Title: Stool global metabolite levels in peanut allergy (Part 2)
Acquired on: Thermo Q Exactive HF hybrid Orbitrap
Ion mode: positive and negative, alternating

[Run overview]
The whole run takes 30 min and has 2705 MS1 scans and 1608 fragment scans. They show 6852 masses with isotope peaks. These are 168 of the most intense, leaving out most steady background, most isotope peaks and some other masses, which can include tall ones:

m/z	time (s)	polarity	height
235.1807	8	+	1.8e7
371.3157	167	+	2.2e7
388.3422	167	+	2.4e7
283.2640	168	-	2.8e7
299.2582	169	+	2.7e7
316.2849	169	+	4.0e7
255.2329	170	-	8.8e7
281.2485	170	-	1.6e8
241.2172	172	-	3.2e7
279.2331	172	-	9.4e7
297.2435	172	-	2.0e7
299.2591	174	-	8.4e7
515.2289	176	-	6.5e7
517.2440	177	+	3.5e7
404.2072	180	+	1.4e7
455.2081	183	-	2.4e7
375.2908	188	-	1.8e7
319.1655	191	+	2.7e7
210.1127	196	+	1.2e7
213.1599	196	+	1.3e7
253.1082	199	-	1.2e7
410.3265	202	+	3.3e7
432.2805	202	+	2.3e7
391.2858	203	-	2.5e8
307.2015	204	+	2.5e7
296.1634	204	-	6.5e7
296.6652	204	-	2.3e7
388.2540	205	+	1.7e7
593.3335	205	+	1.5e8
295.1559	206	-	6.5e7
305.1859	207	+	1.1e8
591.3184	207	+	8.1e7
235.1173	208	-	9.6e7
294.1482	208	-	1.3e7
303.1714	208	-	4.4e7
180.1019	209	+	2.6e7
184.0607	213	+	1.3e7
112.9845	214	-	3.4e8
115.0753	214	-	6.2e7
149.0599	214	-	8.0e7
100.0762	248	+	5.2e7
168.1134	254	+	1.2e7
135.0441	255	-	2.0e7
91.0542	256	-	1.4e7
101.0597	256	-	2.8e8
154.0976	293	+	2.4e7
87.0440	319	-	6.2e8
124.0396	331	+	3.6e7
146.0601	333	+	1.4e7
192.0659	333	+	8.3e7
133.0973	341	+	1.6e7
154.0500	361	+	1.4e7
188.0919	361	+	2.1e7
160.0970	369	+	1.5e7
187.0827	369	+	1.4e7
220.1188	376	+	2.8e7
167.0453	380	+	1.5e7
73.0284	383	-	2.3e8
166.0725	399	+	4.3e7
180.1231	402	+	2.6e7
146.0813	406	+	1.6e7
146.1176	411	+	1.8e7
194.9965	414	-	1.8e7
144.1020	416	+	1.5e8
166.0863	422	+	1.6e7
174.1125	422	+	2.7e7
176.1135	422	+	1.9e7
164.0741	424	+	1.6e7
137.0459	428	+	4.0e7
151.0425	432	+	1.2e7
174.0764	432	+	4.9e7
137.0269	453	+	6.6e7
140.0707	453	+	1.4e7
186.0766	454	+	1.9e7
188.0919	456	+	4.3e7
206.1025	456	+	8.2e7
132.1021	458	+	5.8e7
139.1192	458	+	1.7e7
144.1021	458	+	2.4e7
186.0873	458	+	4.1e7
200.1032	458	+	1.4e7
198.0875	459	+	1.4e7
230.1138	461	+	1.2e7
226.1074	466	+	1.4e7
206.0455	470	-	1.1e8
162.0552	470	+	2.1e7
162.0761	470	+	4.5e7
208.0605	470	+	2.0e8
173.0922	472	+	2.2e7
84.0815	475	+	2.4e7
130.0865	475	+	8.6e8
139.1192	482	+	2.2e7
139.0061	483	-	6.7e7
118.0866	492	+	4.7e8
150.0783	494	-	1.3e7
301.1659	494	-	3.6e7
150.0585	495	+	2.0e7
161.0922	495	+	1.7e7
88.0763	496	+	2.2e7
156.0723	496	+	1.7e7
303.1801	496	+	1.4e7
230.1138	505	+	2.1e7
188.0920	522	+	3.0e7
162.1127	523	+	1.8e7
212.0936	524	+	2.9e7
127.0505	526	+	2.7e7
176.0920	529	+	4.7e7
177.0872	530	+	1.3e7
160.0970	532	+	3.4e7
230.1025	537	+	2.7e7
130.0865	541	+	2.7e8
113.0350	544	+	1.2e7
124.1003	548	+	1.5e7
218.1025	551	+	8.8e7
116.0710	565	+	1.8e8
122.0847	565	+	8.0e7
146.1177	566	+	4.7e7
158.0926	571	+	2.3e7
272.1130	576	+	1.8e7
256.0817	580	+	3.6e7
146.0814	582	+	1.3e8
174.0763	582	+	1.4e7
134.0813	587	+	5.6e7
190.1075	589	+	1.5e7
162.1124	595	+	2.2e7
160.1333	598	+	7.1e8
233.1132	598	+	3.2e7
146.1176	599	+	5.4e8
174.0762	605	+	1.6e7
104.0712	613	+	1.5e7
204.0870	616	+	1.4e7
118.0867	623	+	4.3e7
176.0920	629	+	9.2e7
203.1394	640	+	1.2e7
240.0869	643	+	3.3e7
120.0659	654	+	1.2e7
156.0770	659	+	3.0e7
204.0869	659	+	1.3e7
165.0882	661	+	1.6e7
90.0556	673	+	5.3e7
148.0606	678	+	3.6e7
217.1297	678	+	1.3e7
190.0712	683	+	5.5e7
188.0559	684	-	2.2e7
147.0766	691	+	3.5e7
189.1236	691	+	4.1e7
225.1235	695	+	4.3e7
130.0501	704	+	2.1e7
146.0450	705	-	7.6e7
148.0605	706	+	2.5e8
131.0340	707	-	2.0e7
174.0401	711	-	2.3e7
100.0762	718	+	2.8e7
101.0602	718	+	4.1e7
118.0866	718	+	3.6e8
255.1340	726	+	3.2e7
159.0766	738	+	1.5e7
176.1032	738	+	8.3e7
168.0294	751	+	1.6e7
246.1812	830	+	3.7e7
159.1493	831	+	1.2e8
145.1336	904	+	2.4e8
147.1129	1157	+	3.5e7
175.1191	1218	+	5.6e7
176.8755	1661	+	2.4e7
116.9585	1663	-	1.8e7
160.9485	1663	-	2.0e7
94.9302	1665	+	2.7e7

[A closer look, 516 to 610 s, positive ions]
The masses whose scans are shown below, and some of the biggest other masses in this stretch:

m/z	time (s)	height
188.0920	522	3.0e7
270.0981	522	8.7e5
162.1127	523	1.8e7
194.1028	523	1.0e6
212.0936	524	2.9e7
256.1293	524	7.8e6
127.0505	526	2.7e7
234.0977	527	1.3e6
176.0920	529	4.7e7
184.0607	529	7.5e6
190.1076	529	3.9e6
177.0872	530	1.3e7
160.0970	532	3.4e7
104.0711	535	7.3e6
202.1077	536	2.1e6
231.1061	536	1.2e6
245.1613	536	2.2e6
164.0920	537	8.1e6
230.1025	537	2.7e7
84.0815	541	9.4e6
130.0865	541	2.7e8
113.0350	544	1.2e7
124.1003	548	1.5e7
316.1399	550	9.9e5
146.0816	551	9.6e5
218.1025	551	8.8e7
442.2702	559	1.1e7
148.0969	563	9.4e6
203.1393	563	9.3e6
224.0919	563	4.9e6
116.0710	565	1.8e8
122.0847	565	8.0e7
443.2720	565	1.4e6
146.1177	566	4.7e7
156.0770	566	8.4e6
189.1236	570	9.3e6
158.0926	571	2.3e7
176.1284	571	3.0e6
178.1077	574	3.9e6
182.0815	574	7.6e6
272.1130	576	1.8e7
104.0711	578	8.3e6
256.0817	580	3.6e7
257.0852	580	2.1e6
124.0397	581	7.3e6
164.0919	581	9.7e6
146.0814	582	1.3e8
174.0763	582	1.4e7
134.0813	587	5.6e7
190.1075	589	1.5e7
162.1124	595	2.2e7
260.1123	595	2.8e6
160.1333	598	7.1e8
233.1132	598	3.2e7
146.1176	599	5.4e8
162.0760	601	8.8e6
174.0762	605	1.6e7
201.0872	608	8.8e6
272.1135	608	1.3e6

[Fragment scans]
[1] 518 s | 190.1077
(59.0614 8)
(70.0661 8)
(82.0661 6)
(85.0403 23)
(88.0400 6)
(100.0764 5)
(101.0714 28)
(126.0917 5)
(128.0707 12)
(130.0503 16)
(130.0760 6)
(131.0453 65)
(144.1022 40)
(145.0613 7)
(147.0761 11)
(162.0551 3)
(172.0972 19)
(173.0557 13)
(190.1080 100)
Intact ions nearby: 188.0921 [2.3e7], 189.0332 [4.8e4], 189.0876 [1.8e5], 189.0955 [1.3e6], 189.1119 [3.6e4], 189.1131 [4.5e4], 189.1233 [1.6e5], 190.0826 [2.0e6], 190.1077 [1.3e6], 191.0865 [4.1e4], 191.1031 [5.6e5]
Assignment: Ion formula C8H16NO4+; adduct and structure open. The spectrum may be mixed.

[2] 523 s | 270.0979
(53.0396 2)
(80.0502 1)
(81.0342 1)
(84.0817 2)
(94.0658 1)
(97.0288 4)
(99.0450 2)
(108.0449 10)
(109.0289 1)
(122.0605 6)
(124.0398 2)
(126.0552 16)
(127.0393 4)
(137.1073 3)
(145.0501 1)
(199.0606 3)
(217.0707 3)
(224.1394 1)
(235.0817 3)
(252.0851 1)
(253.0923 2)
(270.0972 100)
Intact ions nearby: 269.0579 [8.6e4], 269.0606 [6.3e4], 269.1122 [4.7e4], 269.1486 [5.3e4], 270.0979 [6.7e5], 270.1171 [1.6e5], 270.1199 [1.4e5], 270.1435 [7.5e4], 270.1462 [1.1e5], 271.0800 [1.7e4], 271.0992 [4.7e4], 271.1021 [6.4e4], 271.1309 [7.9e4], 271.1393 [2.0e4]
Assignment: Ion formula probably C12H16NO6+.
Assigned peaks: m/z 53.0396 C4H5+; m/z 80.0502 C5H6N+ loss of C7H10O6; m/z 81.0342 C5H5O+ loss of C7H11NO5; m/z 84.0817 C5H10N+ loss of C7H6O6; m/z 94.0658 C6H8N+ loss of C6H8O6; m/z 97.0288 C5H5O2+ loss of C7H11NO4; m/z 99.0450 C5H7O2+ loss of C7H9NO4; m/z 108.0449 C6H6NO+ loss of C6H10O5; m/z 109.0289 C6H5O2+ loss of C6H11NO4; m/z 122.0605 C7H8NO+ loss of C5H8O5; m/z 124.0398 C6H6NO2+ loss of C6H10O4; m/z 126.0552 C6H8NO2+ loss of C6H8O4; m/z 127.0393 C6H7O3+ loss of C6H9NO3; m/z 145.0501 C6H9O4+ loss of C6H7NO2; m/z 199.0606 C9H11O5+ loss of C3H5NO; m/z 217.0707 C9H13O6+ loss of C3H3N; m/z 270.0972 C12H16NO6+ precursor

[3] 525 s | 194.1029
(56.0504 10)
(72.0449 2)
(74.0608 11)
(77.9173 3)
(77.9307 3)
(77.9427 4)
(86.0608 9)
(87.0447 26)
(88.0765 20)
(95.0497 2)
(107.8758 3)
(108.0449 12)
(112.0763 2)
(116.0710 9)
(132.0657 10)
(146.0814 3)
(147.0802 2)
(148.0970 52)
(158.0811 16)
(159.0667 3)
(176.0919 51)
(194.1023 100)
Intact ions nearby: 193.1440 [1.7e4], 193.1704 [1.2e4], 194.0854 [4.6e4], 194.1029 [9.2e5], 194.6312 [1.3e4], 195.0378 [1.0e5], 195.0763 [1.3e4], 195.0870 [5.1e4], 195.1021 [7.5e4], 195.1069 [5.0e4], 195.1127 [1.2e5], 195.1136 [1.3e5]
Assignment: C7H16NO5+; most likely C7H15NO5 as [M+H]+. No structure assigned.
Structure candidates for C7H15NO5 [M+H]+, most likely first: 23% CC(O)C(NC(C)C(O)O)C(=O)O; 7% 2-(2,3-dihydroxypropylamino)-3-hydroxybutanoic acid, CC(O)C(NCC(O)CO)C(=O)O; 70% not listed
Assigned peaks: m/z 56.0504 C3H6N+ loss of C4H10O5; m/z 72.0449 C3H6NO+ loss of C4H10O4; m/z 74.0608 C3H8NO+ loss of C4H8O4; m/z 86.0608 C4H8NO+ loss of C3H8O4; m/z 87.0447 C4H7O2+ loss of C3H9NO3; m/z 88.0765 C4H10NO+ loss of C3H6O4; m/z 95.0497 C6H7O+; m/z 108.0449 C6H6NO+; m/z 112.0763 C6H10NO+; m/z 116.0710 C5H10NO2+ loss of C2H6O3; m/z 132.0657 C5H10NO3+ loss of C2H6O2; m/z 146.0814 C6H12NO3+ loss of CH4O2; m/z 148.0970 C6H14NO3+ loss of CH2O2; m/z 158.0811 C7H12NO3+ loss of 2 H2O; m/z 176.0919 C7H14NO4+ loss of H2O; m/z 194.1023 C7H16NO5+ precursor

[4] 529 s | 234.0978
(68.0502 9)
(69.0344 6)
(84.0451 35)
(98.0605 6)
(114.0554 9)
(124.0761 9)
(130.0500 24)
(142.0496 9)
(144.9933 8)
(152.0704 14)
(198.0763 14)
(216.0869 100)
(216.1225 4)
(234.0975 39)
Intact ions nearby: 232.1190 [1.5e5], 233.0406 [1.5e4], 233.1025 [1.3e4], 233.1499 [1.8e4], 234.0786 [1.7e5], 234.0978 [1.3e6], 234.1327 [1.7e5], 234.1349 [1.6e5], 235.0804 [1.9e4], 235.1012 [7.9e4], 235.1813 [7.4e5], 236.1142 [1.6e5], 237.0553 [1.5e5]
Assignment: Ion formula C9H16NO6+; adduct and structure open.
Assigned peaks: m/z 68.0502 C4H6N+ loss of C5H10O6; m/z 69.0344 C4H5O+ loss of C5H11NO5; m/z 84.0451 C4H6NO+ loss of C5H10O5; m/z 98.0605 C5H8NO+ loss of C4H8O5; m/z 114.0554 C5H8NO2+ loss of C4H8O4; m/z 124.0761 C7H10NO+ loss of C2H6O5; m/z 130.0500 C5H8NO3+ loss of C4H8O3; m/z 142.0496 C6H8NO3+ loss of C3H8O3; m/z 152.0704 C8H10NO2+; m/z 198.0763 C9H12NO4+ loss of 2 H2O; m/z 216.0869 C9H14NO5+ loss of H2O; m/z 234.0975 C9H16NO6+ precursor

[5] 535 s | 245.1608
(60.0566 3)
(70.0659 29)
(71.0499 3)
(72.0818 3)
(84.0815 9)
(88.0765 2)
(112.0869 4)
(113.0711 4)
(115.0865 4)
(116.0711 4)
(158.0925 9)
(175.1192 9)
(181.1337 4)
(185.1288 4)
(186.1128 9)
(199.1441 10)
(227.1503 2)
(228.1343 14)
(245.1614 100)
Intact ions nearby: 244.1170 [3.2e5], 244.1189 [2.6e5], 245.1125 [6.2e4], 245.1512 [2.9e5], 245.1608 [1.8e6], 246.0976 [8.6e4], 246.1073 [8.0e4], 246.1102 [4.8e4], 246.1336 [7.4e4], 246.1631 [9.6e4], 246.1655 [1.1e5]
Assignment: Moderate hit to C4:0 N-Acyl Arginine, CCCC(=O)NC(CCCN=C(N)N)C(=O)O; C10H20N4O3 as [M+H]+. The formula is firmer than the structure.
Assigned peaks: m/z 70.0659 C4H8N+ loss of C6H13N3O3; m/z 71.0499 C4H7O+ loss of C6H14N4O2; m/z 72.0818 C4H10N+ loss of C6H11N3O3; m/z 88.0765 C4H10NO+ loss of C6H11N3O2; m/z 112.0869 C5H10N3+ loss of C5H11NO3; m/z 113.0711 C5H9N2O+ loss of C5H12N2O2; m/z 115.0865 C5H11N2O+ loss of C5H10N2O2; m/z 116.0711 C5H10NO2+ loss of C5H11N3O; m/z 158.0925 C6H12N3O2+ loss of C4H9NO; m/z 175.1192 C6H15N4O2+ loss of C4H6O; m/z 185.1288 C9H17N2O2+ loss of CH4N2O; m/z 186.1128 C9H16NO3+ loss of CH5N3; m/z 227.1503 C10H19N4O2+ loss of H2O; m/z 228.1343 C10H18N3O3+ loss of NH3; m/z 245.1614 C10H21N4O3+ precursor

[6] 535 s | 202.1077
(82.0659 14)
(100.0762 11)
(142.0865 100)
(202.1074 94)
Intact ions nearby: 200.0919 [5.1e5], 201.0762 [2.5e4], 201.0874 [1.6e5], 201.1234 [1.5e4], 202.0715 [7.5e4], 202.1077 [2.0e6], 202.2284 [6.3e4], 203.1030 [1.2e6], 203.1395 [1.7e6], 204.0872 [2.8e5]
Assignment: Ion formula C9H16NO4+; adduct and structure open.
Assigned peaks: m/z 82.0659 C5H8N+ loss of C4H8O4; m/z 100.0762 C5H10NO+ loss of C4H6O3; m/z 142.0865 C7H12NO2+ loss of C2H4O2; m/z 202.1074 C9H16NO4+ precursor

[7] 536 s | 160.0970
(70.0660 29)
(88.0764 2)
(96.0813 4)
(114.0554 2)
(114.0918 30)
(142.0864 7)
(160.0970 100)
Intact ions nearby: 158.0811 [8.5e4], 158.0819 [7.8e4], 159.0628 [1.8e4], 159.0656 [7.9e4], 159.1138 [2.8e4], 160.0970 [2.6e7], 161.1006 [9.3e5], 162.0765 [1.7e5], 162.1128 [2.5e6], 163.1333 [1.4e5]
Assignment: C7H14NO3+; most likely C7H13NO3 as [M+H]+. No structure assigned. Class: Carboxylic acids and derivatives.
Structure candidates for C7H13NO3 [M+H]+, most likely first: 49% Medicanine, O=C(O)C1CCN1CCCO; 6% 1-(2-hydroxyethyl)pyrrolidine-2-carboxylic acid, O=C(O)C1CCCN1CCO; 45% not listed
Assigned peaks: m/z 70.0660 C4H8N+ loss of C3H6O3; m/z 88.0764 C4H10NO+ loss of C3H4O2; m/z 96.0813 C6H10N+ loss of CH2O2 + H2O; m/z 114.0554 C5H8NO2+ loss of C2H6O; m/z 114.0918 C6H12NO+ loss of CH2O2; m/z 142.0864 C7H12NO2+ loss of H2O; m/z 160.0970 C7H14NO3+ precursor

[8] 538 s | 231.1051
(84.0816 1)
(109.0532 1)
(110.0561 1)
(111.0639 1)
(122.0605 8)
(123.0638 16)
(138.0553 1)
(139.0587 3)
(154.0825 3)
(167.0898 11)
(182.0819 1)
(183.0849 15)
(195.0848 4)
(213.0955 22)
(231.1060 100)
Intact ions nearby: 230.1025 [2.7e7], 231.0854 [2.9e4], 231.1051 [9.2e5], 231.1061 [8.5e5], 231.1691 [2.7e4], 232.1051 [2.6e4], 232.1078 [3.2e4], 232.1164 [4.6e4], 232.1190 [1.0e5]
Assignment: Ion formula C10H16NO5+; adduct and structure open. The selected precursor is its M+1 isotope peak. The spectrum may be mixed.

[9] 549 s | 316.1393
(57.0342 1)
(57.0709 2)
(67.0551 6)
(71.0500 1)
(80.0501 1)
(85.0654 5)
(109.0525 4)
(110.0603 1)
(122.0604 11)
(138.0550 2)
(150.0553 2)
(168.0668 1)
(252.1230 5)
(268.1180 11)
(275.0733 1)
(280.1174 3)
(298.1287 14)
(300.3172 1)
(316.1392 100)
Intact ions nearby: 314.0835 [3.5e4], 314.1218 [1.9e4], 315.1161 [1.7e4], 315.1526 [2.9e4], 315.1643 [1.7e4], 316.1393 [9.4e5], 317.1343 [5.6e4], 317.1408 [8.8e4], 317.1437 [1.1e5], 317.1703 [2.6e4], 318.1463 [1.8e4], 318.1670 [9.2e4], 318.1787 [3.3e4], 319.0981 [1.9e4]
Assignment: C14H22NO7+; most likely C14H21NO7 as [M+H]+. No structure assigned.
Assigned peaks: m/z 57.0342 C3H5O+; m/z 57.0709 C4H9+; m/z 67.0551 C5H7+; m/z 71.0500 C4H7O+; m/z 80.0501 C5H6N+; m/z 85.0654 C5H9O+; m/z 109.0525 C6H7NO+•; m/z 110.0603 C6H8NO+; m/z 122.0604 C7H8NO+ loss of C7H14O6; m/z 138.0550 C7H8NO2+ loss of C7H14O5; m/z 150.0553 C8H8NO2+ loss of C6H14O5; m/z 252.1230 C13H18NO4+ loss of CH2O2 + H2O; m/z 268.1180 C13H18NO5+ loss of CH4O2; m/z 280.1174 C14H18NO5+ loss of 2 H2O; m/z 298.1287 C14H20NO6+ loss of H2O; m/z 316.1392 C14H22NO7+ precursor

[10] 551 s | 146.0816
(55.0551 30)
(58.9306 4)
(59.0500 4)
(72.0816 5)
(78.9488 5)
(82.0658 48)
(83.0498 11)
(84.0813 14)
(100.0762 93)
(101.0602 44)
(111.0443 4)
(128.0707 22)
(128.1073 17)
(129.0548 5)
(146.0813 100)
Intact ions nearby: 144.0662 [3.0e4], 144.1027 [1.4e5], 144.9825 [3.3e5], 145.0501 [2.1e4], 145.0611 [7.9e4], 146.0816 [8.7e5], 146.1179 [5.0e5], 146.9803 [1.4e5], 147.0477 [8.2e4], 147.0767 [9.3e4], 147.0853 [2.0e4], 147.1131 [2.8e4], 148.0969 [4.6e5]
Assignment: C6H12NO3+; most likely C6H11NO3 as [M+H]+. No structure assigned.
Structure candidates for C6H11NO3 [M+H]+, most likely first: 17% O=C(O)C1CC(O)CCN1; 10% O=C(O)C1CCC(O)CN1; 73% not listed
Assigned peaks: m/z 55.0551 C4H7+ loss of C2H5NO3; m/z 59.0500 C3H7O+ loss of C3H5NO2; m/z 72.0816 C4H10N+ loss of C2H2O3; m/z 82.0658 C5H8N+ loss of CH2O2 + H2O; m/z 83.0498 C5H7O+ loss of CH5NO2; m/z 84.0813 C5H10N+ loss of CH2O3; m/z 100.0762 C5H10NO+ loss of CH2O2; m/z 101.0602 C5H9O2+ loss of CH3NO; m/z 111.0443 C6H7O2+ loss of H2O + NH3; m/z 128.0707 C6H10NO2+ loss of H2O; m/z 129.0548 C6H9O3+ loss of NH3; m/z 146.0813 C6H12NO3+ precursor

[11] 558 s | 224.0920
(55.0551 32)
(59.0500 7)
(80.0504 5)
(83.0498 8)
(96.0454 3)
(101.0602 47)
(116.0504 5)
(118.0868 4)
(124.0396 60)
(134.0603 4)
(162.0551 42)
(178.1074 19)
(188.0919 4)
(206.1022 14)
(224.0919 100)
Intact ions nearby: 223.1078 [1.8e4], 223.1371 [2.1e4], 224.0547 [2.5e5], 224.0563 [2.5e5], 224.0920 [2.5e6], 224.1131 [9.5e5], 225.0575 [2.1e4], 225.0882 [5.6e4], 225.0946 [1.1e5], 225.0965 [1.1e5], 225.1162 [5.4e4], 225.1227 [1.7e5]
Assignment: C11H14NO4+; most likely C11H14NO4 as [M]+. No structure assigned.
Structure candidates for C11H14NO4 [M]+, most likely first: 21% O=C(O)CCCC[n+]1cccc(C(=O)O)c1 (in silico); 79% not listed
Assigned peaks: m/z 55.0551 C4H7+ loss of C7H7NO4; m/z 59.0500 C3H7O+ loss of C8H7NO3; m/z 80.0504 C5H6N+ loss of C6H8O4; m/z 83.0498 C5H7O+ loss of C6H7NO3; m/z 96.0454 C5H6NO+ loss of C6H8O3; m/z 101.0602 C5H9O2+ loss of C6H5NO2; m/z 116.0504 C8H6N+ loss of C3H8O4; m/z 124.0396 C6H6NO2+ loss of C5H8O2; m/z 134.0603 C8H8NO+ loss of C3H6O3; m/z 162.0551 C9H8NO2+ loss of C2H6O2; m/z 224.0919 C11H14NO4+ precursor

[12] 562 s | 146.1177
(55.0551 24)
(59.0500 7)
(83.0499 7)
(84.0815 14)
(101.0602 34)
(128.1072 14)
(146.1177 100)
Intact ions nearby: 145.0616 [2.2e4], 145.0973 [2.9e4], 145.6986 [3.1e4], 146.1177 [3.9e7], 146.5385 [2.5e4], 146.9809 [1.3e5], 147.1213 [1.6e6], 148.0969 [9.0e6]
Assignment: Ion formula C7H16NO2+; adduct and structure open.
Assigned peaks: m/z 55.0551 C4H7+ loss of C3H9NO2; m/z 59.0500 C3H7O+ loss of C4H9NO; m/z 83.0499 C5H7O+; m/z 84.0815 C5H10N+ loss of C2H6O2; m/z 101.0602 C5H9O2+ loss of C2H7N; m/z 128.1072 C7H14NO+ loss of H2O; m/z 146.1177 C7H16NO2+ precursor

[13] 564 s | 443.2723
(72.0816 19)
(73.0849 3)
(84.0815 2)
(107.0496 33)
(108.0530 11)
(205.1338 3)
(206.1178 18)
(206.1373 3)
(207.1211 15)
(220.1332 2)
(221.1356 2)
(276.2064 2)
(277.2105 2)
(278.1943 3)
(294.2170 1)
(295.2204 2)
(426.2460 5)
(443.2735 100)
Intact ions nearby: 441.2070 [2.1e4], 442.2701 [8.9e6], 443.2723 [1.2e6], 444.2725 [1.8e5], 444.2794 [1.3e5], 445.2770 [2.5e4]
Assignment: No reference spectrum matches. No formula scored well. Mass differences fit NH3 to 426.2460. Small ions: 107.0496 C7H7O+, 84.0815 C5H10N+, 72.0816 C4H10N+.

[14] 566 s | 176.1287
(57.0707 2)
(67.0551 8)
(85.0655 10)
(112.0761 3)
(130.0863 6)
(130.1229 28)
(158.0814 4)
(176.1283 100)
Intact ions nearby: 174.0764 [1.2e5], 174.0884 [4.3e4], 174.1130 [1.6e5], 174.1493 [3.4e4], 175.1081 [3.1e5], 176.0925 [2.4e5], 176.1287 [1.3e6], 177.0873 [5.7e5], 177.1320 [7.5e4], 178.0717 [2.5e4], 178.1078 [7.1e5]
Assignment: Ion formula C8H18NO3+; adduct and structure open.
Assigned peaks: m/z 57.0707 C4H9+ loss of C4H9NO3; m/z 67.0551 C5H7+; m/z 85.0655 C5H9O+ loss of C3H9NO2; m/z 112.0761 C6H10NO+; m/z 130.0863 C6H12NO2+ loss of C2H6O; m/z 130.1229 C7H16NO+ loss of CH2O2; m/z 176.1283 C8H18NO3+ precursor

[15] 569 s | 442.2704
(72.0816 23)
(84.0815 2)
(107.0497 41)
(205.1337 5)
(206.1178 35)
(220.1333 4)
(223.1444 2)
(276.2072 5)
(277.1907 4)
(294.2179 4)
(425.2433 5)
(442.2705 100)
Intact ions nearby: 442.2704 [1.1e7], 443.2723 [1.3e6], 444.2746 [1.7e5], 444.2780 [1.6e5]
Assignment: C25H36N3O4+; most likely C25H35N3O4 as [M+H]+. No structure assigned. Class: Phenols.
Structure candidates for C25H35N3O4 [M+H]+, most likely first: 17% NCCCCN(CCCNC(=O)CCc1ccc(O)cc1)C(=O)CCc1ccc(O)cc1 (in silico); 3% O=C(CCc1ccc(O)cc1)NCCCCNCCCNC(=O)CCc1ccc(O)cc1 (in silico); 80% not listed
Assigned peaks: m/z 72.0816 C4H10N+; m/z 84.0815 C5H10N+; m/z 107.0497 C7H7O+; m/z 205.1337 C12H17N2O+; m/z 206.1178 C12H16NO2+; m/z 220.1333 C13H18NO2+; m/z 223.1444 C12H19N2O2+; m/z 276.2072 C16H26N3O+ loss of C9H10O3; m/z 277.1907 C16H25N2O2+ loss of C9H11NO2; m/z 294.2179 C16H28N3O2+ loss of C9H8O2; m/z 425.2433 C25H33N2O4+ loss of NH3; m/z 442.2705 C25H36N3O4+ precursor

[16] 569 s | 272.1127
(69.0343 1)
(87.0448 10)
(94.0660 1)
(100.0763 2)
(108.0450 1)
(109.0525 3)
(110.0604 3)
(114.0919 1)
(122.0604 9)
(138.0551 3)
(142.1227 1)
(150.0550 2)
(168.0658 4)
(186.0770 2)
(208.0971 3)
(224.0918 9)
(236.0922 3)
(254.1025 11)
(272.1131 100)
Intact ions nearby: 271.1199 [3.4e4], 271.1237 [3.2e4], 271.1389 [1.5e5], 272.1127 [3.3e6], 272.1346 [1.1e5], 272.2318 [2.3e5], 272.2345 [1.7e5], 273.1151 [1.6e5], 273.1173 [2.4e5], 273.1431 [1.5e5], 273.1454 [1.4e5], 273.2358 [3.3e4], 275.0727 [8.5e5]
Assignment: Ion formula probably C12H18NO6+.
Assigned peaks: m/z 69.0343 C4H5O+; m/z 87.0448 C4H7O2+ loss of C8H11NO4; m/z 94.0660 C6H8N+ loss of C6H10O6; m/z 100.0763 C5H10NO+ loss of C7H8O5; m/z 108.0450 C6H6NO+ loss of C6H12O5; m/z 109.0525 C6H7NO+•; m/z 110.0604 C6H8NO+ loss of C6H10O5; m/z 114.0919 C6H12NO+ loss of C6H6O5; m/z 122.0604 C7H8NO+ loss of C5H10O5; m/z 138.0551 C7H8NO2+ loss of C5H10O4; m/z 142.1227 C8H16NO+ loss of C4H2O5; m/z 150.0550 C8H8NO2+ loss of C4H10O4; m/z 168.0658 C8H10NO3+ loss of C4H8O3; m/z 186.0770 C8H12NO4+ loss of C4H6O2; m/z 208.0971 C11H14NO3+ loss of CH2O2 + H2O; m/z 224.0918 C11H14NO4+ loss of CH4O2; m/z 236.0922 C12H14NO4+ loss of 2 H2O; m/z 254.1025 C12H16NO5+ loss of H2O; m/z 272.1131 C12H18NO6+ precursor

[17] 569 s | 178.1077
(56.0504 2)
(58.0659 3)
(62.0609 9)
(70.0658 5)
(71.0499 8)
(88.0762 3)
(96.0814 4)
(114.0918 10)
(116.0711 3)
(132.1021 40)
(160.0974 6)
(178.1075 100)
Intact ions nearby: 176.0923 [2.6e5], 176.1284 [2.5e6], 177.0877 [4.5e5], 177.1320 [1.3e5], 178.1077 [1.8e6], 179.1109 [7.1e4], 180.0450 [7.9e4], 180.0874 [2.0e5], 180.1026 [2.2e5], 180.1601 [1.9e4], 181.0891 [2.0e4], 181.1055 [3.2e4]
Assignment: C7H16NO4+; most likely C7H15NO4 as [M+H]+. No structure assigned. Class: Carboxylic acids and derivatives.
Assigned peaks: m/z 56.0504 C3H6N+ loss of C4H10O4; m/z 58.0659 C3H8N+ loss of C4H8O4; m/z 62.0609 C2H8NO+ loss of C5H8O3; m/z 70.0658 C4H8N+ loss of C3H8O4; m/z 71.0499 C4H7O+ loss of C3H9NO3; m/z 88.0762 C4H10NO+ loss of C3H6O3; m/z 96.0814 C6H10N+; m/z 114.0918 C6H12NO+ loss of CH2O2 + H2O; m/z 116.0711 C5H10NO2+ loss of C2H6O2; m/z 132.1021 C6H14NO2+ loss of CH2O2; m/z 160.0974 C7H14NO3+ loss of H2O; m/z 178.1075 C7H16NO4+ precursor

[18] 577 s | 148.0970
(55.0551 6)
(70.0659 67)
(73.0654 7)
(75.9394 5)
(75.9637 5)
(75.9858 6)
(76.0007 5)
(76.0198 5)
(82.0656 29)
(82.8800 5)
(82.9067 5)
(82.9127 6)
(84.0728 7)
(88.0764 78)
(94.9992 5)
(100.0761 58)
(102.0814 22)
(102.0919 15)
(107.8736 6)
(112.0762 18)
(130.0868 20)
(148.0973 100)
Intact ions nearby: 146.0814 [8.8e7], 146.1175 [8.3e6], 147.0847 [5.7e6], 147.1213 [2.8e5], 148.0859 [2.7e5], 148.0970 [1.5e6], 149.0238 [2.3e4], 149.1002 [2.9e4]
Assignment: Ion formula C6H14NO3+; adduct and structure open.
Assigned peaks: m/z 55.0551 C4H7+ loss of C2H7NO3; m/z 70.0659 C4H8N+ loss of C2H6O3; m/z 73.0654 C4H9O+ loss of C2H5NO2; m/z 82.0656 C5H8N+; m/z 88.0764 C4H10NO+ loss of C2H4O2; m/z 100.0761 C5H10NO+ loss of CH4O2; m/z 102.0919 C5H12NO+ loss of CH2O2; m/z 112.0762 C6H10NO+ loss of 2 H2O; m/z 130.0868 C6H12NO2+ loss of H2O; m/z 148.0973 C6H14NO3+ precursor

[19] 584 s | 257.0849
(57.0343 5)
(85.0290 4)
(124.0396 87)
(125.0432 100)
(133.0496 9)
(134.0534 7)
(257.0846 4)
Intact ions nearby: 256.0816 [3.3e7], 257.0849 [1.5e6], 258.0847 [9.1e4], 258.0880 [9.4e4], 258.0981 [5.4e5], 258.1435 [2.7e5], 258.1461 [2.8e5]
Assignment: Ion formula C11H14NO6+; adduct and structure open. The selected precursor is its M+1 isotope peak.

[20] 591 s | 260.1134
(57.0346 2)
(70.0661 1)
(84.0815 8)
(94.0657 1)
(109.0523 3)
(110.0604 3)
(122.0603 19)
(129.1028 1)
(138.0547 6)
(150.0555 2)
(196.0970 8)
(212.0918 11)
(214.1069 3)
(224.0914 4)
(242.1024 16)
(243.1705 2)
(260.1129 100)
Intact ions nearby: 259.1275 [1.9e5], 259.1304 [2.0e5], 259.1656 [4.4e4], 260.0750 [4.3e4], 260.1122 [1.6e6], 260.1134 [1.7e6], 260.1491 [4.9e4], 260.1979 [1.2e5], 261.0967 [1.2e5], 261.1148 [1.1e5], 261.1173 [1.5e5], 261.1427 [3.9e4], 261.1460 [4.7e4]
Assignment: C11H18NO6+; most likely C11H17NO6 as [M+H]+. No structure assigned. The spectrum may be mixed.
Assigned peaks: m/z 57.0346 C3H5O+; m/z 70.0661 C4H8N+ loss of C7H10O6; m/z 84.0815 C5H10N+ loss of C6H8O6; m/z 94.0657 C6H8N+ loss of C5H10O6; m/z 109.0523 C6H7NO+•; m/z 110.0604 C6H8NO+ loss of C5H10O5; m/z 122.0603 C7H8NO+ loss of C4H10O5; m/z 138.0547 C7H8NO2+ loss of C4H10O4; m/z 150.0555 C8H8NO2+; m/z 196.0970 C10H14NO3+ loss of CH2O2 + H2O; m/z 212.0918 C10H14NO4+ loss of CH4O2; m/z 214.1069 C10H16NO4+ loss of CH2O2; m/z 224.0914 C11H14NO4+ loss of 2 H2O; m/z 242.1024 C11H16NO5+ loss of H2O; m/z 260.1129 C11H18NO6+ precursor

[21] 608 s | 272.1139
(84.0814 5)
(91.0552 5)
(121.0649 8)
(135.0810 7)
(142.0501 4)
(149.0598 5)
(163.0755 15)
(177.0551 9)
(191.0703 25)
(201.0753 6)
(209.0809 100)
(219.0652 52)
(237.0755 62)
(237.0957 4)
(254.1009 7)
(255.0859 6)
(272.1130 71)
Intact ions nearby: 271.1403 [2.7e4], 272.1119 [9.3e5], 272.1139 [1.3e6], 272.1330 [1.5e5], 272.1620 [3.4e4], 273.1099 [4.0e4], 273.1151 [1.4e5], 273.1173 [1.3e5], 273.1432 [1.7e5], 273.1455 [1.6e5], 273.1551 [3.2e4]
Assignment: C12H18NO6+; most likely C12H14O6 as [M+NH4]+. No structure assigned.
Assigned peaks: m/z 91.0552 C7H7+ loss of C5H11NO6; m/z 121.0649 C8H9O+ loss of C4H9NO5; m/z 135.0810 C9H11O+ loss of C3H7NO5; m/z 149.0598 C9H9O2+ loss of C3H9NO4; m/z 163.0755 C10H11O2+ loss of C2H7NO4; m/z 177.0551 C10H9O3+; m/z 191.0703 C11H11O3+; m/z 201.0753 C9H13O5+ loss of C3H5NO; m/z 209.0809 C11H13O4+ loss of CH5NO2; m/z 219.0652 C12H11O4+ loss of 2 H2O + NH3; m/z 237.0755 C12H13O5+ loss of H2O + NH3; m/z 255.0859 C12H15O6+ loss of NH3; m/z 272.1130 C12H18NO6+ precursor

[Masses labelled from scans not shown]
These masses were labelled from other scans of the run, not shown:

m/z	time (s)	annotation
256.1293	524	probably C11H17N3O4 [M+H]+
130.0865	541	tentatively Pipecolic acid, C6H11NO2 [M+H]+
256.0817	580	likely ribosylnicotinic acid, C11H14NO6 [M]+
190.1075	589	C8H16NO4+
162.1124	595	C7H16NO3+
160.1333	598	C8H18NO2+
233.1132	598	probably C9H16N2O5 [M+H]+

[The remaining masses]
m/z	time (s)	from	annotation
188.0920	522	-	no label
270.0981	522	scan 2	tentatively C12H16NO6+
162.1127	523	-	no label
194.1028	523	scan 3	probably C7H15NO5 [M+H]+
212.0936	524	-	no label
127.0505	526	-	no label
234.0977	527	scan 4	C9H16NO6+
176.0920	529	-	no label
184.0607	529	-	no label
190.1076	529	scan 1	probably C8H16NO4+ (the spectrum may be mixed)
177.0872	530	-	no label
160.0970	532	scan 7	probably C7H13NO3 [M+H]+
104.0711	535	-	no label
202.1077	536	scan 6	C9H16NO4+
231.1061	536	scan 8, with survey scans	probably an isotope peak of 230.1025
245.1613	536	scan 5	tentatively C4:0 N-Acyl Arginine or an isomer, C10H20N4O3 [M+H]+
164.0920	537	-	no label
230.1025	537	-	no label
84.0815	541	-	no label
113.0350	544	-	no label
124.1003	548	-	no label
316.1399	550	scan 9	probably C14H21NO7 [M+H]+
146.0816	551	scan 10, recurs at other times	probably C6H11NO3 [M+H]+ (perhaps background, or a peak's tail)
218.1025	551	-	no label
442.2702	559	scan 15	probably C25H35N3O4 [M+H]+
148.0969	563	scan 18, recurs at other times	C6H14NO3+ (perhaps background, or a peak's tail)
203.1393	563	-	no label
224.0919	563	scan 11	probably C11H14NO4 [M]+
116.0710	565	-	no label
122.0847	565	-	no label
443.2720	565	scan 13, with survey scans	probably an isotope peak of 442.2702
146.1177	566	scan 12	C7H16NO2+
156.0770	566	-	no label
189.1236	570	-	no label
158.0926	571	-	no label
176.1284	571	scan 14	C8H18NO3+
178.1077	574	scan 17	probably C7H15NO4 [M+H]+
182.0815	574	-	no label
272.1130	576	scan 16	tentatively C12H18NO6+
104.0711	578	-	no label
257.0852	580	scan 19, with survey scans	probably an isotope peak of 256.0817
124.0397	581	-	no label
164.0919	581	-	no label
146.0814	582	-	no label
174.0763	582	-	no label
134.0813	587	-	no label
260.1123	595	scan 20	probably C11H17NO6 [M+H]+ (the spectrum may be mixed)
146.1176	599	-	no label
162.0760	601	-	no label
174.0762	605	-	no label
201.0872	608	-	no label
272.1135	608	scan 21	probably C12H14O6 [M+NH4]+